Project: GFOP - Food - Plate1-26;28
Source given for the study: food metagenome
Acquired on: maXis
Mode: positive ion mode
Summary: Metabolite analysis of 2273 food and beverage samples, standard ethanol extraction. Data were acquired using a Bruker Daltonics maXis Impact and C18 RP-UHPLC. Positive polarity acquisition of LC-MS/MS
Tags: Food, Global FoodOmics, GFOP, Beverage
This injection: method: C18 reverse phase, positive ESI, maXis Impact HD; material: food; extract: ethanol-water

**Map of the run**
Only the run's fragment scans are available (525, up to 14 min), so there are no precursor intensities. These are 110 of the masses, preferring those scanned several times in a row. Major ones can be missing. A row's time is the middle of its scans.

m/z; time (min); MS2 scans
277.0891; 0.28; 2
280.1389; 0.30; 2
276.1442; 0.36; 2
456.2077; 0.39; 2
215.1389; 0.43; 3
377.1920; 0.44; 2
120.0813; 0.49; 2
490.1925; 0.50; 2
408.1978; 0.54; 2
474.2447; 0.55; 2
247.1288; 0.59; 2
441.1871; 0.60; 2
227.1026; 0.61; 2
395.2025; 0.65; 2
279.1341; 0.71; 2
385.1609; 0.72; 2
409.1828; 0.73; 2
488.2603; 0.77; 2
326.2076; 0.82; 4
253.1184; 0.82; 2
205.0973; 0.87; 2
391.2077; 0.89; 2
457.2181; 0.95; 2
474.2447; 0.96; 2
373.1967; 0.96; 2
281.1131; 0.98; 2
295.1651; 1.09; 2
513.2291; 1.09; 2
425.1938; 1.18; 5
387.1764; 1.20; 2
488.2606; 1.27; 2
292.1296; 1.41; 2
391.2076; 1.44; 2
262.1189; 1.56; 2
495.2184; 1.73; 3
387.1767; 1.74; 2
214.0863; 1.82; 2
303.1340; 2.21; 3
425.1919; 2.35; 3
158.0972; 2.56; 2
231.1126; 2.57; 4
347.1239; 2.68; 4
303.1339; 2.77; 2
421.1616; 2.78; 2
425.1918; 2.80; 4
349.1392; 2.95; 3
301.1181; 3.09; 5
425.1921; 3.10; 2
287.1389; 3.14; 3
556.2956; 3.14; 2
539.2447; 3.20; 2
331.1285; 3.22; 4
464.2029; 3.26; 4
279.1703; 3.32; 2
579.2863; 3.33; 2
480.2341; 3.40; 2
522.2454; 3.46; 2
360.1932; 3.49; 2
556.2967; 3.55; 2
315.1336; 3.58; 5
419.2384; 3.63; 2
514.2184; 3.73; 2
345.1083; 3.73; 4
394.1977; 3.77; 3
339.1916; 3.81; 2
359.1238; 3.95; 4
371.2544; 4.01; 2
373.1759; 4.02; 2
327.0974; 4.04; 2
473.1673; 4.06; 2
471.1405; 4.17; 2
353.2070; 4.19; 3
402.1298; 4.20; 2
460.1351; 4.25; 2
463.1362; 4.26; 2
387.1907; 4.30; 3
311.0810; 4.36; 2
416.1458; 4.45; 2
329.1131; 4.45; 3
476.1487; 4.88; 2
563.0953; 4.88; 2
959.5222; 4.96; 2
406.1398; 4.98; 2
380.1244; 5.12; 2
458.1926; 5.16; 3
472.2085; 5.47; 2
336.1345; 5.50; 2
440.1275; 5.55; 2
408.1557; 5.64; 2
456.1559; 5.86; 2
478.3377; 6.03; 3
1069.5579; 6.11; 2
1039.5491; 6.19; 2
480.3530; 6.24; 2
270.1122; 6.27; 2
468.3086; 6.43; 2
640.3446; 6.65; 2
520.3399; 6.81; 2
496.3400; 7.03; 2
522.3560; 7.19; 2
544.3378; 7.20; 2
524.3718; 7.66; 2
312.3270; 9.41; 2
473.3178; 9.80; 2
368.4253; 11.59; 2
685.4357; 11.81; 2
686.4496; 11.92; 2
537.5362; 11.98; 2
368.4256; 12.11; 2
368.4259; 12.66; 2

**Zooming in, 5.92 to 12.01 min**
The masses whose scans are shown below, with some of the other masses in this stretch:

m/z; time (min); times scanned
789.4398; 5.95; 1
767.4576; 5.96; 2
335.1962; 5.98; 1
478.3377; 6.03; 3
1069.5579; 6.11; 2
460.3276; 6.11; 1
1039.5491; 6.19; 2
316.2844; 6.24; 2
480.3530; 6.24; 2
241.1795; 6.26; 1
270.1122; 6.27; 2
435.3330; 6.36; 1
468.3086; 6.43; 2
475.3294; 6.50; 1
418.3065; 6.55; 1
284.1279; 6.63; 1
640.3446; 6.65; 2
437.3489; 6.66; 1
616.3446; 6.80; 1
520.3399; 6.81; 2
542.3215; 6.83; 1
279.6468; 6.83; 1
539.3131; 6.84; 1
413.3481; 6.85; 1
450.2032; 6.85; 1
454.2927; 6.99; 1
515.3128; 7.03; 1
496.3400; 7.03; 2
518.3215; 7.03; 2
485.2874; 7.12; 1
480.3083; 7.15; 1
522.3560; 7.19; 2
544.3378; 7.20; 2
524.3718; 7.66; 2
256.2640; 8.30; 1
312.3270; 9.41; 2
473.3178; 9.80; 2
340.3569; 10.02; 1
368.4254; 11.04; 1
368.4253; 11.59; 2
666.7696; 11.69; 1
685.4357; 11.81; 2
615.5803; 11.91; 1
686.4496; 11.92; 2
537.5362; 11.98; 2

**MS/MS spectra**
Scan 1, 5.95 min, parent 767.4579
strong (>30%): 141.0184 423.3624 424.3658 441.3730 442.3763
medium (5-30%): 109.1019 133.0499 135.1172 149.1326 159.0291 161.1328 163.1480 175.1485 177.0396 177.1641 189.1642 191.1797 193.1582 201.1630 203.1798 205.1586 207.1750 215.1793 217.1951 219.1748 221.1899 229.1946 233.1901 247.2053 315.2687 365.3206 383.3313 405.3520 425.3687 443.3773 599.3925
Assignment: [M+H]+ of C41H66O13; probably Soyasaponin IV, CC1(C)CC(O)C2(C)CCC3(C)C(=CCC4C5(C)CCC(OC6OC(C(=O)O)C(O)C(O)C6OC6OCC(O)C(O)C6O)C(C)(CO)C5CCC43C)C2C1 or a near isomer.
Assigned peaks: m/z 109.1019 C8H13+; m/z 133.0499 C5H9O4+; m/z 135.1172 C10H15+; m/z 141.0184 C6H5O4+; m/z 149.1326 C11H17+; m/z 159.0291 C6H7O5+; m/z 161.1328 C12H17+; m/z 163.1480 C12H19+; m/z 175.1485 C13H19+; m/z 177.0396 C6H9O6+; m/z 177.1641 C13H21+; m/z 189.1642 C14H21+; m/z 191.1797 C14H23+; m/z 193.1582 C13H21O+; m/z 203.1798 C15H23+; m/z 205.1586 C14H21O+; m/z 207.1750 C14H23O+; m/z 215.1793 C16H23+; m/z 217.1951 C16H25+; m/z 219.1748 C15H23O+; m/z 221.1899 C15H25O+; m/z 229.1946 C17H25+; m/z 233.1901 C16H25O+; m/z 247.2053 C17H27O+; m/z 315.2687 C22H35O+; m/z 365.3206 C27H41+; m/z 383.3313 C27H43O+; m/z 405.3520 C30H45+; m/z 423.3624 C30H47O+; m/z 441.3730 C30H49O2+
Chance of each structure for C41H66O13 [M+H]+: Soyasaponin IV, CC1(C)CC(O)C2(C)CCC3(C)C(=CCC4C5(C)CCC(OC6OC(C(=O)O)C(O)C(O)C6OC6OCC(O)C(O)C6O)C(C)(CO)C5CCC43C)C2C1 0.31; CC1(C)CC(O)C2(C)CCC3(C)C(=CCC4C5(C)CCC(OC6OC(C(=O)O)C(O)C(O)C6OC6OC(CO)C(O)C6O)C(C)(CO)C5CCC43C)C2C1 0.05; something else 0.64

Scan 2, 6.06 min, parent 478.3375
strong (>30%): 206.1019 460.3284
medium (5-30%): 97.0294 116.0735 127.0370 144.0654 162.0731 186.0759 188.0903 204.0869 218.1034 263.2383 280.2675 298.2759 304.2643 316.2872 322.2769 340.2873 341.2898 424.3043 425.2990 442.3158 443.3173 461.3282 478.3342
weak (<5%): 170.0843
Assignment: Ion C24H48NO8+, likely [M+H]+ of C24H47NO8; structure open. A better scan would help confirm this.
Assigned peaks: m/z 97.0294 C5H5O2+; m/z 144.0654 C6H10NO3+; m/z 186.0759 C8H12NO4+; m/z 204.0869 C8H14NO5+; m/z 206.1019 C8H16NO5+; m/z 218.1034 C9H16NO5+; m/z 442.3158 C24H44NO6+ loss of 2 H2O; m/z 460.3284 C24H46NO7+ loss of H2O; m/z 478.3342 C24H48NO8+ (precursor)

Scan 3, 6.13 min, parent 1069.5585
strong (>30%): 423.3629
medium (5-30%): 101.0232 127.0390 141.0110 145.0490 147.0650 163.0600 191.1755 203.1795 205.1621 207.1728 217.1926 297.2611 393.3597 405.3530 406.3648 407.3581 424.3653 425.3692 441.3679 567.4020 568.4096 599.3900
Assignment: Tentatively Soyasaponin bg, CC1=C(O)C(=O)CC(OC2CC(C)(C)CC3C4=CCC5C6(C)CCC(OC7OC(C(=O)O)C(O)C(O)C7OC7OC(CO)C(O)C(O)C7OC7OC(C)C(O)C(O)C7O)C(C)(CO)C6CCC5(C)C4(C)CCC23C)O1 or a related isomer (C54H84O21, [M+H]+).
Assigned peaks: m/z 101.0232 C4H5O3+; m/z 127.0390 C6H7O3+; m/z 145.0490 C6H9O4+; m/z 147.0650 C6H11O4+; m/z 163.0600 C6H11O5+; m/z 203.1795 C15H23+; m/z 405.3530 C30H45+; m/z 423.3629 C30H47O+

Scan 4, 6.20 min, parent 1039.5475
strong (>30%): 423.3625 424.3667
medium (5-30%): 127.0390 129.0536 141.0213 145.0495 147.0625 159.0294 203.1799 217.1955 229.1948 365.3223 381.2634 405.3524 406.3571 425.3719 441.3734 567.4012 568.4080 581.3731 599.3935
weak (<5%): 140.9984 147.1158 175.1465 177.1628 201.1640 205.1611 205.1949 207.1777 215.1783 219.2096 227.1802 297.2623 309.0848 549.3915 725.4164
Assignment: [M+H]+ of C53H82O20; probably 3-Rha(1-2)Ara(1-2)GluA-22-DDMP Soyasaponenol B (NMR), CC1=C(O)C(=O)CC(OC2CC(C)(C)CC3C4=CCC5C6(C)CCC(OC7OC(C(=O)O)C(O)C(O)C7OC7OCC(O)C(O)C7OC7OC(C)C(O)C(O)C7O)C(C)(CO)C6CCC5(C)C4(C)CCC23C)O1 or a near isomer. Likely class: Organooxygen compounds.
Assigned peaks: m/z 127.0390 C6H7O3+; m/z 145.0495 C6H9O4+; m/z 159.0294 C6H7O5+; m/z 203.1799 C15H23+; m/z 205.1949 C15H25+; m/z 217.1955 C16H25+; m/z 229.1948 C17H25+; m/z 381.2634 C22H37O5+; m/z 405.3524 C30H45+; m/z 423.3625 C30H47O+; m/z 441.3734 C30H49O2+; m/z 599.3935 C36H55O7+

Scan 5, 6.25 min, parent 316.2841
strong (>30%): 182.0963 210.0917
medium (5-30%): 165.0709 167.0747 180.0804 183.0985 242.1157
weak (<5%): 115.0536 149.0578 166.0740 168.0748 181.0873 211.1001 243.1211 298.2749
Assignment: Tentative composition C18H38NO3+. A better scan would help confirm this. Some main peaks are unassigned, so the spectrum may be mixed.

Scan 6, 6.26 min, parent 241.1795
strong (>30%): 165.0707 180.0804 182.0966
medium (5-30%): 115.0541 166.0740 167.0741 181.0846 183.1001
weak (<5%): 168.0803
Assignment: Tentative composition C14H25O3+. May be an in-source fragment. Some main peaks are unassigned, so the spectrum may be mixed.

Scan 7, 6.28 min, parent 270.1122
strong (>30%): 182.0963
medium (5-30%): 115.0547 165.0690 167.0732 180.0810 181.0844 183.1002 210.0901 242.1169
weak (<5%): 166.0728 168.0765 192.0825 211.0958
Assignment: Formula candidates: C16H16NO3+, score 0.91. If right, neutral C16H15NO3, [M+H]+. Assuming C16H16NO3+: assigned product ions: 182.0963 C13H12N+, 180.0810 C13H10N+, 115.0547 C9H7+. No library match.

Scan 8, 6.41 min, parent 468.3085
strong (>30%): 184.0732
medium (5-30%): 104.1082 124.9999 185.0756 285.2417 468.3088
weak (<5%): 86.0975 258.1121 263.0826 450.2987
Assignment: Level 3: LPC 14:0 | C22H46NO7P | [M+H]+.
Assigned peaks: m/z 86.0975 C5H12N+; m/z 124.9999 C2H6O4P+; m/z 184.0732 C5H15NO4P+; m/z 468.3088 C22H47NO7P+ (precursor)

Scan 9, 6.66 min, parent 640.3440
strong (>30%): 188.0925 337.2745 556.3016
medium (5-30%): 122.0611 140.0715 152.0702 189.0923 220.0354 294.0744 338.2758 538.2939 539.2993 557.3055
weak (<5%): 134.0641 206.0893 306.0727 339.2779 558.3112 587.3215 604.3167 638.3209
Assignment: Ion C29H55NO12P+, likely [M+H]+ of C29H54NO12P; structure open.
Assigned peaks: m/z 122.0611 C7H8NO+; m/z 140.0715 C7H10NO2+; m/z 152.0702 C8H10NO2+; m/z 188.0925 C8H14NO4+; m/z 294.0744 C10H17NO7P+; m/z 337.2745 C21H37O3+; m/z 538.2939 C28H45NO7P+; m/z 539.2993 C25H48O10P+
Chance of each structure for C29H54NO12P [M+H]+: CCCCCC=CCC=CCCCCCCCC(=O)OCC(O)COP(=O)(O)OCCNCC1(O)OCC(O)C(O)C1O 0.44; CCCCCC=CCC=CCCCCCCCC(=O)OC(CO)COP(=O)(O)OCCNCC1(O)OCC(O)C(O)C1O 0.27; Hexosyl LPE 18:2, CCCCCC=CCC=CCCCCCCCC(=O)OC(CO)COP(=O)(O)OCCNC1OC(CO)C(O)C(O)C1O 0.06; something else 0.23

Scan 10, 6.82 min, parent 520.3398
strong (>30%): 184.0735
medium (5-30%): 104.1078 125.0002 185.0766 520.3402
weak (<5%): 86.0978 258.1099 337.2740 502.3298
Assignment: LPC 18:2, C26H50NO7P, [M+H]+; lysophosphatidylcholine by its class-specific fragments.
Assigned peaks: m/z 104.1078 C5H14NO+; m/z 125.0002 C2H6O4P+; m/z 184.0735 C5H15NO4P+; m/z 502.3298 C26H49NO6P+ loss of H2O; m/z 520.3402 C26H51NO7P+ (precursor)

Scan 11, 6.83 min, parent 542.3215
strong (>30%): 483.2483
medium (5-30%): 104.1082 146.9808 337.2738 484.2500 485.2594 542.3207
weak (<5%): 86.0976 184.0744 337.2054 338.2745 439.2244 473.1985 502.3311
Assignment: Comes out with scan 10, and the two masses fit one molecule, C26H50NO7P, as [M+H]+ there and [M+Na]+ here. That would make the ion C26H50NNaO7P+.
Assigned peaks: m/z 337.2738 C21H37O3+; m/z 483.2483 C23H41NaO7P+ loss of C3H9N; m/z 502.3311 C26H49NO6P+ loss of HNaO; m/z 542.3207 C26H50NNaO7P+ (precursor)

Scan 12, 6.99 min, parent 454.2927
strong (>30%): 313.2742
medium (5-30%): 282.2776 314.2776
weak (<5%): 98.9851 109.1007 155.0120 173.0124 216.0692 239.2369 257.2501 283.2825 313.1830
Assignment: [M+H]+ of LPE 16:0, C21H44NO7P (rule-based lipid annotation).
Assigned peaks: m/z 313.2742 C19H37O3+

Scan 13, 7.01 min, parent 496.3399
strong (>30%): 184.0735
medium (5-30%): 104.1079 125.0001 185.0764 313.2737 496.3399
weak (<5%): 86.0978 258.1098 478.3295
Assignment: LPC 16:0, C24H50NO7P, [M+H]+; lysophosphatidylcholine by its class-specific fragments.
Assigned peaks: m/z 104.1079 C5H14NO+; m/z 125.0001 C2H6O4P+; m/z 184.0735 C5H15NO4P+; m/z 313.2737 C19H37O3+; m/z 478.3295 C24H49NO6P+ loss of H2O; m/z 496.3399 C24H51NO7P+ (precursor)

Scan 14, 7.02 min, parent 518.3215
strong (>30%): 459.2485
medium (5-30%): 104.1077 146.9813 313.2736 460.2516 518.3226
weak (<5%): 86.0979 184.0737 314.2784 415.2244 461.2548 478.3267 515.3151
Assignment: Elutes with scan 13, and together they fit one molecule, C24H50NO7P, as [M+H]+ there and [M+Na]+ here. Lipid LPC 16:0 (C24H50NO7P, [M+Na]+); chains and positions are not fixed.
Assigned peaks: m/z 104.1077 C5H14NO+; m/z 146.9813 C2H5NaO4P+; m/z 313.2736 C19H37O3+; m/z 459.2485 C21H41NaO7P+ loss of C3H9N; m/z 518.3226 C24H50NNaO7P+ (precursor)

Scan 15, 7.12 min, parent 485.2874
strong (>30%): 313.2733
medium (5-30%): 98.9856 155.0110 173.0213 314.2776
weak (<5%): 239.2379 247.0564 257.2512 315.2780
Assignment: [M+H]+ of LPG 16:0, C22H45O9P; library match, given at the level the spectrum supports. The spectrum gives chain length, not branching or attachment site. (lysophosphatidylglycerol).
Assigned peaks: m/z 155.0110 C3H8O5P+; m/z 173.0213 C3H10O6P+; m/z 239.2379 C16H31O+; m/z 313.2733 C19H37O3+

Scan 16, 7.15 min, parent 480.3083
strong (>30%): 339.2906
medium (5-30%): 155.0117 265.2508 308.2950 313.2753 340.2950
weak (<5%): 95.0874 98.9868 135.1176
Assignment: LPE 18:1, C23H46NO7P, [M+H]+; lysophosphatidylethanolamine by its class-specific fragments.
Assigned peaks: m/z 135.1176 C10H15+; m/z 308.2950 C20H38NO+; m/z 339.2906 C21H39O3+

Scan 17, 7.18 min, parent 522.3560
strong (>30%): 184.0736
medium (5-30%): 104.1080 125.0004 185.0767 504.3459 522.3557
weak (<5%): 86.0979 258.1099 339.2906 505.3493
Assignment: Lipid: LPC 18:1 (C26H52NO7P, [M+H]+).
Assigned peaks: m/z 104.1080 C5H14NO+; m/z 125.0004 C2H6O4P+; m/z 184.0736 C5H15NO4P+; m/z 339.2906 C21H39O3+; m/z 504.3459 C26H51NO6P+ loss of H2O; m/z 522.3557 C26H53NO7P+ (precursor)

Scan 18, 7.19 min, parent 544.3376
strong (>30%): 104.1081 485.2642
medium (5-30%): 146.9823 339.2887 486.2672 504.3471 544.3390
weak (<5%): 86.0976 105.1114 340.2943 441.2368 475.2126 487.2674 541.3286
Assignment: Comes out with scan 17, and the two masses fit one molecule, C26H52NO7P, as [M+H]+ there and [M+Na]+ here. The ion is then C26H52NNaO7P+.
Assigned peaks: m/z 104.1081 C5H14NO+; m/z 146.9823 C2H5NaO4P+; m/z 485.2642 C23H43NaO7P+ loss of C3H9N; m/z 504.3471 C26H51NO6P+ loss of HNaO; m/z 544.3390 C26H52NNaO7P+ (precursor)

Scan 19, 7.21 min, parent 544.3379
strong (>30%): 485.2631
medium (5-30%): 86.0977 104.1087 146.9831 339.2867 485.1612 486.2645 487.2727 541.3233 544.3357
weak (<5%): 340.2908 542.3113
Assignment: Appears at about the same time as scan 17, and the two masses fit one molecule, C26H52NO7P, as [M+H]+ there and [M+Na]+ here. So this ion is probably C26H52NNaO7P+.

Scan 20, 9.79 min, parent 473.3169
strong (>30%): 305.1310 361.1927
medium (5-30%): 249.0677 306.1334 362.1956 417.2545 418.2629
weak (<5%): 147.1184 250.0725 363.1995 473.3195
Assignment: Ion C29H46O3P+, likely [M+H]+ of C29H45O3P; structure open. Likely class: Benzene and substituted derivatives.
Assigned peaks: m/z 249.0677 C13H14O3P+; m/z 305.1310 C17H22O3P+; m/z 361.1927 C21H30O3P+; m/z 473.3195 C29H46O3P+ (precursor)
Chance of each structure for C29H45O3P [M+H]+: CC(C)(C)c1ccc(OP(C)(=O)Oc2ccc(C(C)(C)C)cc2C(C)(C)C)c(C(C)(C)C)c1 0.25; bis(2,4-ditert-butylphenyl) methyl phosphite, COP(Oc1ccc(C(C)(C)C)cc1C(C)(C)C)Oc1ccc(C(C)(C)C)cc1C(C)(C)C 0.14; Cc1cc(C(C)(C)C)c(OP(O)Oc2ccc(C(C)(C)C)cc2C(C)(C)C)c(C(C)(C)C)c1 0.11; something else 0.50

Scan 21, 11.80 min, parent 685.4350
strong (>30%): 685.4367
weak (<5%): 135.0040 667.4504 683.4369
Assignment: Ion formula C42H63NaO4P+; adduct and structure open. Another ion of the same compound would help confirm this.

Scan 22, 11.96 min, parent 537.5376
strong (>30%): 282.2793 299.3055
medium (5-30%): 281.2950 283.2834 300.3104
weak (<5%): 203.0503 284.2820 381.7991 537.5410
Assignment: Tentatively N-[2-(hexadecanoylamino)ethyl]hexadecanamide, CCCCCCCCCCCCCCCC(=O)NCCNC(=O)CCCCCCCCCCCCCCC or a related isomer (C34H68N2O2, [M+H]+). Likely class: Fatty Acyls.
Assigned peaks: m/z 281.2950 C18H37N2+; m/z 282.2793 C18H36NO+; m/z 299.3055 C18H39N2O+; m/z 537.5410 C34H69N2O2+ (precursor)

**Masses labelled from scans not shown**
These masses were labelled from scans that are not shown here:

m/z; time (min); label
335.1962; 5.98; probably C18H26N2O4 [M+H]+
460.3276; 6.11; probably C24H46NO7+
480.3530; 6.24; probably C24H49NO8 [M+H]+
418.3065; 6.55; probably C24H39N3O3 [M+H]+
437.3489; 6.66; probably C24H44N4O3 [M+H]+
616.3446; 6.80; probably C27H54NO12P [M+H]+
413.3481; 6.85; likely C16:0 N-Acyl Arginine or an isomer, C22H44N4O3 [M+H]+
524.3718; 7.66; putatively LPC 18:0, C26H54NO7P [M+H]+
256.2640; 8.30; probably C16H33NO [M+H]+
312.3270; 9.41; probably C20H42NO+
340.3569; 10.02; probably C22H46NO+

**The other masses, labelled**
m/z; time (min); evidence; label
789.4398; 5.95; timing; probably [M+Na]+ of the molecule that gives 767.4576 (likely Soyasaponin IV or an isomer)
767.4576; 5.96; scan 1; likely Soyasaponin IV or an isomer, C41H66O13 [M+H]+
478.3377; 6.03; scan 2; probably C24H47NO8 [M+H]+
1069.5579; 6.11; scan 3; tentatively Soyasaponin bg or an isomer, C54H84O21 [M+H]+
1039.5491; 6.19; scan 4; likely 3-Rha(1-2)Ara(1-2)GluA-22-DDMP Soyasaponenol B (NMR) or an isomer, C53H82O20 [M+H]+
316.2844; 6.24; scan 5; tentatively C18H38NO3+ (the spectrum may be mixed)
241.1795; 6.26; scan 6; tentatively C14H25O3+ (the spectrum may be mixed)
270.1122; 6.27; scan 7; unknown
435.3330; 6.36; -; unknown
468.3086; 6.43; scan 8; LPC 14:0, C22H46NO7P [M+H]+
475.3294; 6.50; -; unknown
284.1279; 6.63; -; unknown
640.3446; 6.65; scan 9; probably C29H54NO12P [M+H]+
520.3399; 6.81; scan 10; LPC 18:2, C26H50NO7P [M+H]+
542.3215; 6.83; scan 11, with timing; probably [M+Na]+ of the molecule that gives 520.3399 (LPC 18:2)
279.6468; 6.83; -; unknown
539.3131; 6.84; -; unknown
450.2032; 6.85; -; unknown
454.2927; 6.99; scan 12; LPE 16:0, C21H44NO7P [M+H]+
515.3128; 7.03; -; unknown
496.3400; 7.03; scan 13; LPC 16:0, C24H50NO7P [M+H]+
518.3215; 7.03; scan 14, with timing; probably [M+Na]+ of the molecule that gives 496.3400 (LPC 16:0)
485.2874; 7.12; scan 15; putatively LPG 16:0, C22H45O9P [M+H]+
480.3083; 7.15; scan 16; LPE 18:1, C23H46NO7P [M+H]+
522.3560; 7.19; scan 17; LPC 18:1, C26H52NO7P [M+H]+
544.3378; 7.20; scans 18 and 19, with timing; probably [M+Na]+ of the molecule that gives 522.3560 (LPC 18:1)
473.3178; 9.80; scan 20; probably C29H45O3P [M+H]+
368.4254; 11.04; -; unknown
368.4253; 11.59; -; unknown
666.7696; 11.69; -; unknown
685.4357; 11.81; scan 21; probably C42H63NaO4P+
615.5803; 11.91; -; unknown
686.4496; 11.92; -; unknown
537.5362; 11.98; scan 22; tentatively N-[2-(hexadecanoylamino)ethyl]hexadecanamide or an isomer, C34H68N2O2 [M+H]+, usually a lab contaminant

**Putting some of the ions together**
- At 5.96 min, 2 masses probably come from one molecule, likely Soyasaponin IV or an isomer (C41H66O13): 767.4576 [M+H]+ and 789.4398 [M+Na]+.
- At 6.81 min, 2 masses probably come from one molecule, LPC 18:2 (C26H50NO7P): 520.3399 [M+H]+ and 542.3215 [M+Na]+.
- At 7.03 min, 2 masses probably come from one molecule, LPC 16:0 (C24H50NO7P): 496.3400 [M+H]+ and 518.3215 [M+Na]+.
- At 7.19 min, 2 masses probably come from one molecule, LPC 18:1 (C26H52NO7P): 522.3560 [M+H]+ and 544.3378 [M+Na]+.